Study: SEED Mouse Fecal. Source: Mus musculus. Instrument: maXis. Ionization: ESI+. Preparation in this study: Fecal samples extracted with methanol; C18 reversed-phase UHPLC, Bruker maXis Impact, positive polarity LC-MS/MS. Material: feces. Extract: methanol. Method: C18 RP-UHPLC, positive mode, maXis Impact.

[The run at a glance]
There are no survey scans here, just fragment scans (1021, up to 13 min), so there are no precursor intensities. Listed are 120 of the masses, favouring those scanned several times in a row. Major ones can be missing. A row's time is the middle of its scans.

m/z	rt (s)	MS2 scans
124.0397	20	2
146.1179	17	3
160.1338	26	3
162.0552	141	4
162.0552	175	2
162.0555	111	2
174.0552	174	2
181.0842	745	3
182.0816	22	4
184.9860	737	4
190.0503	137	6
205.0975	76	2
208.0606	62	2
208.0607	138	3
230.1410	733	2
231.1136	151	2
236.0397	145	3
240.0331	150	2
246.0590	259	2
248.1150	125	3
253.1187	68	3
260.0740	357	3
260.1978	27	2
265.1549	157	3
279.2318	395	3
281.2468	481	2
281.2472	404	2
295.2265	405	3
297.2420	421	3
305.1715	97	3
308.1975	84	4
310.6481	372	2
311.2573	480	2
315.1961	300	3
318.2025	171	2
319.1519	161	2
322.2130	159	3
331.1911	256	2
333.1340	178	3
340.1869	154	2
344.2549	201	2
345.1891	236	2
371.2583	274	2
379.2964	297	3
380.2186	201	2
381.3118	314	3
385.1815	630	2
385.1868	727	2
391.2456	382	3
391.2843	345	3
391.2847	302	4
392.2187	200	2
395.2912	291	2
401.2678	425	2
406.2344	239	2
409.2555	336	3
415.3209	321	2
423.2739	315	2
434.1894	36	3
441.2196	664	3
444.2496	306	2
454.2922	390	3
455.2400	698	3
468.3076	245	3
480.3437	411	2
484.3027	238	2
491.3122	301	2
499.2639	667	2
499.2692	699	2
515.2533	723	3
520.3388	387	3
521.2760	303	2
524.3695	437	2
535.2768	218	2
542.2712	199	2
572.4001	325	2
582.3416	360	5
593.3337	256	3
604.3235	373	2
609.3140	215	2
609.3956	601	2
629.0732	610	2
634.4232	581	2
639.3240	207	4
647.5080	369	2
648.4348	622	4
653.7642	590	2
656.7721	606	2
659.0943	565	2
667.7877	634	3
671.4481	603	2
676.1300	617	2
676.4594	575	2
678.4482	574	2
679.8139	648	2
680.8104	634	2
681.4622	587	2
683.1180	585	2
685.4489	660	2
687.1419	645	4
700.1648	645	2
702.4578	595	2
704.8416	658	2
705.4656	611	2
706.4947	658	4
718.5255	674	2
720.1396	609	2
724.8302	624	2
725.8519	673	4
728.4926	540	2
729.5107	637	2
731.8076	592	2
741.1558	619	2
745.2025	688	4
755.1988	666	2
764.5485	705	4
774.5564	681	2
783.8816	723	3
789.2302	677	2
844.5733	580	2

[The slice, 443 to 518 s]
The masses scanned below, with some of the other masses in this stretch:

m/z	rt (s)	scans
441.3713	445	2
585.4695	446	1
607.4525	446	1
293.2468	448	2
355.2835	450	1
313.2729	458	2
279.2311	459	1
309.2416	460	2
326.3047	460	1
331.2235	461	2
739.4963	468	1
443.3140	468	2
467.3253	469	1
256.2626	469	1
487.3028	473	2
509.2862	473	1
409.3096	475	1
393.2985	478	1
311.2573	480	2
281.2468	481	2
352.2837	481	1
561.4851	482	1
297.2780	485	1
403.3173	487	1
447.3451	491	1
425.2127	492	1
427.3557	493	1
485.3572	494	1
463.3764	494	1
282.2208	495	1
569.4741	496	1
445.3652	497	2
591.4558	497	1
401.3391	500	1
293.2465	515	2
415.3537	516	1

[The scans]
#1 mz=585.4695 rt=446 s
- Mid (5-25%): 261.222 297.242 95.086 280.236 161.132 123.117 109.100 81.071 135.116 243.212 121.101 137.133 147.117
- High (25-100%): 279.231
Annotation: Best ion formula, uncertain: C34H65O7+.
Assigned peaks:
81.071 C6H9+
95.086 C7H11+
109.100 C8H13+
121.101 C9H13+
123.117 C9H15+
135.116 C10H15+
137.133 C10H17+
147.117 C11H15+
161.132 C12H17+
243.212 C18H27+
261.222 C18H29O+
279.231 C18H31O2+
297.242 C18H33O3+

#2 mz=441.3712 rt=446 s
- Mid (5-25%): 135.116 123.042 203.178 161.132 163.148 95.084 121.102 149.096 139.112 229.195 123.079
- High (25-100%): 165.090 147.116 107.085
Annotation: Composition C30H49O2+; not identified further. Confidence 0.99.
Assigned peaks:
95.084 C7H11+
107.085 C8H11+
121.102 C9H13+
135.116 C10H15+
139.112 C9H15O+
147.116 C11H15+
149.096 C10H13O+
161.132 C12H17+
163.148 C12H19+
165.090 C10H13O2+
203.178 C15H23+
229.195 C17H25+

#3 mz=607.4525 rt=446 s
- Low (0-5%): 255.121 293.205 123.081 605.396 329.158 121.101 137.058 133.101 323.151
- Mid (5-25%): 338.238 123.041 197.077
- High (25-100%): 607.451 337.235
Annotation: Best ion formula, uncertain: C34H64NaO7+. A better scan would help confirm this. Confidence 0.75.
Assigned peaks:
121.101 C9H13+
123.041 C5H8NaO2+
123.081 C8H11O+
133.101 C10H13+
137.058 C6H10NaO2+
197.077 C8H14NaO4+
255.121 C11H20NaO5+
607.451 precursor

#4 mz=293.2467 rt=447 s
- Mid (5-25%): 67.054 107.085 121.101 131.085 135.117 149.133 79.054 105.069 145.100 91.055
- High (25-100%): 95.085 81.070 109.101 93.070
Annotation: Ion C19H33O2+, likely [M+H]+ of C19H32O2; structure open. Confidence 0.91. Likely class: Fatty Acyls.
Assigned peaks:
67.054 C5H7+
79.054 C6H7+
81.070 C6H9+
91.055 C7H7+
93.070 C7H9+
95.085 C7H11+
105.069 C8H9+
107.085 C8H11+
109.101 C8H13+
121.101 C9H13+
131.085 C10H11+
135.117 C10H15+
149.133 C11H17+

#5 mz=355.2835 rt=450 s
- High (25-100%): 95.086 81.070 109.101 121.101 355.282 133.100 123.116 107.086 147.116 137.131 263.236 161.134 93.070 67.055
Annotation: Composition C21H39O4+; not identified further. Confidence 1.00.
Assigned peaks:
67.055 C5H7+
81.070 C6H9+
93.070 C7H9+
95.086 C7H11+
107.086 C8H11+
109.101 C8H13+
121.101 C9H13+
123.116 C9H15+
133.100 C10H13+
147.116 C11H15+
263.236 C18H31O+ (loss of C3H8O3)
355.282 precursor

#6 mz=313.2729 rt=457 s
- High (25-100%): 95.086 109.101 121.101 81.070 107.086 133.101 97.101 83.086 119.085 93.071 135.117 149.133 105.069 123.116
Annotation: Ion C19H37O3+, likely [M+H]+ of C19H36O3; structure open. Confidence 0.79.
Assigned peaks:
81.070 C6H9+
83.086 C6H11+
93.071 C7H9+
95.086 C7H11+
97.101 C7H13+
105.069 C8H9+
107.086 C8H11+
109.101 C8H13+
119.085 C9H11+
121.101 C9H13+
123.116 C9H15+
133.101 C10H13+
135.117 C10H15+
149.133 C11H17+

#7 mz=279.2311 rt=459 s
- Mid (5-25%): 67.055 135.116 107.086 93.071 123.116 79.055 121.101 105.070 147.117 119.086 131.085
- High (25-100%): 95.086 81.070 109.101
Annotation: C18H30O2, seen as [M+H]+: FA 18:3. Belongs to fatty acid.
Assigned peaks:
67.055 C5H7+
79.055 C6H7+
81.070 C6H9+
93.071 C7H9+
95.086 C7H11+
105.070 C8H9+
107.086 C8H11+
109.101 C8H13+
119.086 C9H11+
121.101 C9H13+
123.116 C9H15+
131.085 C10H11+
135.116 C10H15+
147.117 C11H15+

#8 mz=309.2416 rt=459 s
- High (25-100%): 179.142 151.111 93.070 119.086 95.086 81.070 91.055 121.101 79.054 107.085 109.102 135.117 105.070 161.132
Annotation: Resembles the [M+H]+ spectrum of FA 18:3;O (m/z 295.2268); the precursor differs by +CH2. 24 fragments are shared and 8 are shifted. Ion C19H33O3+, neutral C19H32O3. Treat the relationship as a lead only.
Assigned peaks:
79.054 C6H7+
81.070 C6H9+
91.055 C7H7+
93.070 C7H9+
95.086 C7H11+
105.070 C8H9+
107.085 C8H11+
109.102 C8H13+
119.086 C9H11+
121.101 C9H13+
135.117 C10H15+
151.111 C10H15O+
161.132 C12H17+
179.142 C12H19O+

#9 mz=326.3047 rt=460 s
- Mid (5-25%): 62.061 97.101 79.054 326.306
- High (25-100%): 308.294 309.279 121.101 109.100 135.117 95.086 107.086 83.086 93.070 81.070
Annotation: A weak lead: NAE 18:1, C20H39NO2, [M+H]+. Confidence 0.50.
Assigned peaks:
62.061 C2H8NO+
79.054 C6H7+
81.070 C6H9+
83.086 C6H11+
93.070 C7H9+
95.086 C7H11+
97.101 C7H13+
107.086 C8H11+
109.100 C8H13+
121.101 C9H13+
135.117 C10H15+
308.294 C20H38NO+ (loss of H2O)
309.279 C20H37O2+ (loss of NH3)
326.306 precursor

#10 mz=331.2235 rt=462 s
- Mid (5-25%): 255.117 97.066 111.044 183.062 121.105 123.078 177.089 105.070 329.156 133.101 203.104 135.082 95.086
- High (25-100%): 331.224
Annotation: Comes out with scan 8, and together they fit one molecule, C19H32O3, as [M+H]+ there and [M+Na]+ here. So this ion is probably C19H32NaO3+.
Assigned peaks:
95.086 C7H11+
97.066 C6H9O+
105.070 C8H9+
111.044 C6H7O2+
123.078 C6H12NaO+
133.101 C10H13+
135.082 C9H11O+
177.089 C9H14NaO2+
203.104 C11H16NaO2+
331.224 precursor

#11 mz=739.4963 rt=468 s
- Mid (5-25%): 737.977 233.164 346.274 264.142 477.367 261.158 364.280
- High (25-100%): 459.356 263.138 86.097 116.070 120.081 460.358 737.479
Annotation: Ion C42H67N4O7+, likely [M+H]+ of C42H66N4O7; structure open. A better scan would help confirm this. Confidence 0.81.
Assigned peaks:
86.097 C5H12N+
116.070 C5H10NO2+
120.081 C8H10N+
233.164 C14H21N2O+
261.158 C15H21N2O2+
263.138 C14H19N2O3+
346.274 C22H36NO2+
364.280 C17H38N3O5+

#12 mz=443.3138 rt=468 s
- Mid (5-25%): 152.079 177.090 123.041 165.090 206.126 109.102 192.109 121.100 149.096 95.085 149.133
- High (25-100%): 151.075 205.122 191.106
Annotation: [M+H]+ of C28H42O4; a weak lead is CC(=CCCC1(C)CCc2c(C)c(O)cc(C)c2O1)CCC=C(C)CCCC(C)C(=O)O or something close to it. Confidence 0.51. Likely class: Prenol lipids.
Ranked candidates for C28H42O4 [M+H]+:
CC(=CCCC1(C)CCc2c(C)c(O)cc(C)c2O1)CCC=C(C)CCCC(C)C(=O)O 0.08
COc1cc(C)c2c(c1)CCC(C)(CCC=C(C)CCC=C(C)CCCC(C)C(=O)O)O2 0.08
CC(=CCCC1(C)CCc2cc(O)c(C)c(C)c2O1)CCC=C(C)CCCC(C)C(=O)O (in silico) 0.07
COC(=O)C(C)CCCC(C)=CCCC(C)=CCCC1(C)CCc2cc(O)cc(C)c2O1 0.04
other 0.73
Assigned peaks:
95.085 C7H11+
109.102 C8H13+
149.096 C10H13O+
149.133 C11H17+
151.075 C9H11O2+
165.090 C10H13O2+
177.090 C11H13O2+
191.106 C12H15O2+
205.122 C13H17O2+

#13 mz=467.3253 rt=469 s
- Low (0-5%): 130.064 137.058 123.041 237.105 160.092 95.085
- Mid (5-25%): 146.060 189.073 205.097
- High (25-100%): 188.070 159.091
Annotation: Level 3: C29H42N2O3 | [M+H]+ | FA 18:2 amide of tryptophan or isomer. The chain is known only by its carbons and double bonds. Class: N-acyl amide.
Assigned peaks:
95.085 C7H11+
146.060 C9H8NO+
159.091 C10H11N2+
188.070 C11H10NO2+
205.097 C11H13N2O2+

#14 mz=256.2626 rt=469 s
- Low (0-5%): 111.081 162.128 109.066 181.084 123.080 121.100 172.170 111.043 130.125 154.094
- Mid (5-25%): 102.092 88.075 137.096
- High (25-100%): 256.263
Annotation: Ion C16H34NO+, likely [M+H]+ of C16H33NO; structure open.

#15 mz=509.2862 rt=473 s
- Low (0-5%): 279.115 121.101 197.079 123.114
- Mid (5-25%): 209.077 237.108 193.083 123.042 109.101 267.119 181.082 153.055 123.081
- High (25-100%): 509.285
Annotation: Best ion formula, uncertain: C29H42NaO6+. This ion alone may not settle the call. Confidence 0.68.
Assigned peaks:
109.101 C8H13+
121.101 C9H13+
123.042 C5H8NaO2+
123.081 C8H11O+
153.055 C8H9O3+
181.082 C8H14NaO3+
193.083 C9H14NaO3+
197.079 C8H14NaO4+
209.077 C9H14NaO4+
237.108 C11H18NaO4+
509.285 precursor

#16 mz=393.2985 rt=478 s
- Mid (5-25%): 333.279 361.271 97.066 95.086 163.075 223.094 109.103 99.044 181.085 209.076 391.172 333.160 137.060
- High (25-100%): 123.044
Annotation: Best ion formula, uncertain: C24H41O4+. Confidence 0.66.
Assigned peaks:
95.086 C7H11+
97.066 C6H9O+
99.044 C5H7O2+
123.044 C7H7O2+
137.060 C8H9O2+
163.075 C10H11O2+
333.279 C22H37O2+ (loss of C2H4O2)

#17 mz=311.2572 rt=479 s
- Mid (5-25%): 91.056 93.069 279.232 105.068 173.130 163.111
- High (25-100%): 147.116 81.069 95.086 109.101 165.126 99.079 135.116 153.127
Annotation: A weak lead: FA 18:2;O methyl ester, C19H34O3, [M+H]+. Confidence 0.54.
Assigned peaks:
81.069 C6H9+
93.069 C7H9+
95.086 C7H11+
99.079 C6H11O+
109.101 C8H13+
135.116 C10H15+
147.116 C11H15+
153.127 C10H17O+
163.111 C11H15O+
279.232 C18H31O2+ (loss of CH4O)

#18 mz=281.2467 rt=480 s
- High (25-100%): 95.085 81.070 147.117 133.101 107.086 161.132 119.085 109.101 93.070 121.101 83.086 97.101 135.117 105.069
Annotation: Composition C18H33O2+; not identified further. Confidence 1.00. Likely class: Fatty Acyls.
Assigned peaks:
81.070 C6H9+
83.086 C6H11+
93.070 C7H9+
95.085 C7H11+
97.101 C7H13+
105.069 C8H9+
107.086 C8H11+
109.101 C8H13+
119.085 C9H11+
121.101 C9H13+
133.101 C10H13+
135.117 C10H15+
147.117 C11H15+

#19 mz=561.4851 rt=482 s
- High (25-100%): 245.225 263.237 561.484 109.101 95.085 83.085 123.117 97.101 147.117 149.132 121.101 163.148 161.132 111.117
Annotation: Composition C36H65O4+; not identified further. Confidence 1.00. Likely class: Fatty Acyls.
Assigned peaks:
83.085 C6H11+
95.085 C7H11+
97.101 C7H13+
109.101 C8H13+
111.117 C8H15+
121.101 C9H13+
123.117 C9H15+
147.117 C11H15+
149.132 C11H17+
161.132 C12H17+
163.148 C12H19+
245.225 C18H29+
263.237 C18H31O+
561.484 precursor

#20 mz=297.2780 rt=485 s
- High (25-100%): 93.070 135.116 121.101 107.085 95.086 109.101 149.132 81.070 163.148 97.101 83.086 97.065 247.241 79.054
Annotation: Ion C19H37O2+, likely [M+H]+ of C19H36O2; structure open. Confidence 0.83. Likely class: Fatty Acyls.
Assigned peaks:
79.054 C6H7+
81.070 C6H9+
83.086 C6H11+
93.070 C7H9+
95.086 C7H11+
97.065 C6H9O+
97.101 C7H13+
107.085 C8H11+
109.101 C8H13+
121.101 C9H13+
135.116 C10H15+
149.132 C11H17+
163.148 C12H19+
247.241 C18H31+

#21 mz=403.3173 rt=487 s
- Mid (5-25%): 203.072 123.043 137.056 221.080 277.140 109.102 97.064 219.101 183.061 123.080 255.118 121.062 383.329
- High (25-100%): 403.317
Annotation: By mass alone: 109.102 C8H13+. No confident formula. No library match.

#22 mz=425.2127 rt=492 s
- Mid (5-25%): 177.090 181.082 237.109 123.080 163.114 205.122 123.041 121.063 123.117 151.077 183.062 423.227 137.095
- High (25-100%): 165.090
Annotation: By mass alone: 151.077 C9H11O2+. Candidate ion formulas, none certain: C17H33N2O10+ 0.27. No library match.

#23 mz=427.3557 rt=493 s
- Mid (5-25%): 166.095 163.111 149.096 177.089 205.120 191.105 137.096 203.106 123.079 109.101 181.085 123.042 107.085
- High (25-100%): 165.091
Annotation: Composition C29H47O2+; not identified further. Confidence 0.94. Likely class: Prenol lipids.
Ranked candidates for C29H46O2 [M+H]+:
CC(C)=CCCC(C)=CCCC(C)CCCC1(C)CCc2c(C)c(O)c(C)c(C)c2O1 0.48
other 0.52
Assigned peaks:
107.085 C8H11+
109.101 C8H13+
123.079 C8H11O+
137.096 C9H13O+
149.096 C10H13O+
163.111 C11H15O+
165.091 C10H13O2+
203.106 C13H15O2+

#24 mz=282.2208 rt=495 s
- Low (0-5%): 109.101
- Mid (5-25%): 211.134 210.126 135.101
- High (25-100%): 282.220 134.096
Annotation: [M+H]+ of C20H27N; best candidate, uncertain: N-phenyl-4-(2,4,4-trimethylpentan-2-yl)aniline, CC(C)(C)CC(C)(C)c1ccc(Nc2ccccc2)cc1. Confidence 0.57. Likely class: Benzene and substituted derivatives.
Ranked candidates for C20H27N [M+H]+:
N-phenyl-4-(2,4,4-trimethylpentan-2-yl)aniline, CC(C)(C)CC(C)(C)c1ccc(Nc2ccccc2)cc1 0.57
DBDPA, CC(C)(C)c1ccc(Nc2ccc(C(C)(C)C)cc2)cc1 0.10
4-(2-methylheptan-2-yl)-N-phenylaniline, CCCCCC(C)(C)c1ccc(Nc2ccccc2)cc1 0.06
other 0.27
Assigned peaks:
109.101 C8H13+
134.096 C9H12N+
210.126 C15H16N+ (loss of C5H12)
282.220 precursor

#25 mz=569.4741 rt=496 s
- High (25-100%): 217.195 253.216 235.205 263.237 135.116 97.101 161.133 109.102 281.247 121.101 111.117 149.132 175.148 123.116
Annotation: Best ion formula, uncertain: C34H65O6+. This ion alone may not settle the call. Confidence 0.61.
Assigned peaks:
97.101 C7H13+
109.102 C8H13+
111.117 C8H15+
121.101 C9H13+
123.116 C9H15+
135.116 C10H15+
149.132 C11H17+
161.133 C12H17+
175.148 C13H19+
217.195 C16H25+
235.205 C16H27O+
253.216 C16H29O2+
263.237 C18H31O+
281.247 C18H33O2+

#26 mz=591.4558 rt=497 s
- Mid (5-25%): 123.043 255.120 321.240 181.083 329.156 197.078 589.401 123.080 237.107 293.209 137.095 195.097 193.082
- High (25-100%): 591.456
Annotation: Best ion formula, uncertain: C34H64NaO6+. A better scan would help confirm this. Confidence 0.74.
Ranked candidates for C34H64O6 [M+Na]+:
4,7-di(nonanoyloxy)heptyl nonanoate, CCCCCCCCC(=O)OCCCC(CCCOC(=O)CCCCCCCC)OC(=O)CCCCCCCC 0.10
other 0.90
Assigned peaks:
123.043 C5H8NaO2+
181.083 C8H14NaO3+
197.078 C8H14NaO4+
255.120 C11H20NaO5+
293.209 C16H30NaO3+
321.240 C18H34NaO3+
591.456 precursor

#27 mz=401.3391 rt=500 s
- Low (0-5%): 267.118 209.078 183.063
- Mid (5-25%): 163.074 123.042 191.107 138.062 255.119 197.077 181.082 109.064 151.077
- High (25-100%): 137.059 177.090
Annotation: Best ion formula, uncertain: C27H45O2+. A better scan would help confirm this. Confidence 0.77.
Assigned peaks:
109.064 C7H9O+
137.059 C8H9O2+
151.077 C9H11O2+
177.090 C11H13O2+
191.107 C12H15O2+

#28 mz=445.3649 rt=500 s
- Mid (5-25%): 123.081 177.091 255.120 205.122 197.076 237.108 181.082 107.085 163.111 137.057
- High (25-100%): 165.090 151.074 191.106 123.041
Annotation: Best ion formula, uncertain: C29H49O3+. A better scan would help confirm this. Confidence 0.75.
Assigned peaks:
107.085 C8H11+
123.081 C8H11O+
151.074 C9H11O2+
163.111 C11H15O+
165.090 C10H13O2+
177.091 C11H13O2+
191.106 C12H15O2+
205.122 C13H17O2+

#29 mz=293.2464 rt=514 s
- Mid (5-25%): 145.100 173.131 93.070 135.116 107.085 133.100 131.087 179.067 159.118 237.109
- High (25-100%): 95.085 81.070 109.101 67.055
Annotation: A weak lead: FA 18:3 methyl ester, C19H32O2, [M+H]+. Confidence 0.81.
Assigned peaks:
67.055 C5H7+
81.070 C6H9+
93.070 C7H9+
95.085 C7H11+
107.085 C8H11+
109.101 C8H13+
131.087 C10H11+
133.100 C10H13+
135.116 C10H15+
145.100 C11H13+
159.118 C12H15+

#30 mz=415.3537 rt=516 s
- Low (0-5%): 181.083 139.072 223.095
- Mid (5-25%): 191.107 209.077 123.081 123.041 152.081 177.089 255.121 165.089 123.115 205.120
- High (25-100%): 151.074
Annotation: Candidate ion formulas, none certain: C23H47N2O4+ 0.37; C28H47O2+ 0.14. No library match.

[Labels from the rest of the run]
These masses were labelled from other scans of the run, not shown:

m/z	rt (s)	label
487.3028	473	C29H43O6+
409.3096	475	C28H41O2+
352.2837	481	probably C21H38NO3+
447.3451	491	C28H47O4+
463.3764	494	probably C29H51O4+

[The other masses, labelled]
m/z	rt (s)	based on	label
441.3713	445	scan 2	C30H49O2+
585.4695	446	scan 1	tentatively C34H65O7+
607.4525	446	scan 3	tentatively C34H64NaO7+
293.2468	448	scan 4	probably C19H32O2 [M+H]+
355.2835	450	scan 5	C21H39O4+
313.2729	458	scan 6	probably C19H36O3 [M+H]+
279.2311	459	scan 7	putatively FA 18:3, C18H30O2 [M+H]+
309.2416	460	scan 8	probably C19H32O3 [M+H]+
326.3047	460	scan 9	tentatively NAE 18:1, C20H39NO2 [M+H]+
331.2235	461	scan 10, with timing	probably [M+Na]+ of the molecule that gives 309.2416 (C19H32O3)
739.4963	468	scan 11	probably C42H66N4O7 [M+H]+
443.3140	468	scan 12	tentatively CC(=CCCC1(C)CCc2c(C)c(O)cc(C)c2O1)CCC=C(C)CCCC(C)C(=O)O or an isomer, C28H42O4 [M+H]+
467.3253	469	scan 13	tentatively FA 18:2 amide of tryptophan or an isomer, C29H42N2O3 [M+H]+
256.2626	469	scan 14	probably C16H33NO [M+H]+
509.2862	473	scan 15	tentatively C29H42NaO6+
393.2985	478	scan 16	tentatively C24H41O4+
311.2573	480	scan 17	tentatively FA 18:2;O methyl ester, C19H34O3 [M+H]+
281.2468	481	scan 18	C18H33O2+
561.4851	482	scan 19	C36H65O4+
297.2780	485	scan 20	probably C19H36O2 [M+H]+
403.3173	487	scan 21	unknown
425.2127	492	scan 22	unknown
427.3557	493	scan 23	C29H47O2+
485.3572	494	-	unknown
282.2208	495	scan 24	tentatively N-phenyl-4-(2,4,4-trimethylpentan-2-yl)aniline, C20H27N [M+H]+, usually a lab contaminant
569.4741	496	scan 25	tentatively C34H65O6+
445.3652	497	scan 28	tentatively C29H49O3+
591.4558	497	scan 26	tentatively C34H64NaO6+
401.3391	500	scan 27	tentatively C27H45O2+
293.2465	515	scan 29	tentatively FA 18:3 methyl ester, C19H32O2 [M+H]+
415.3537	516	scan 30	unknown

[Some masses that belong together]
- At 460 s, 2 masses probably come from one molecule, C19H32O3: 309.2416 [M+H]+ and 331.2235 [M+Na]+.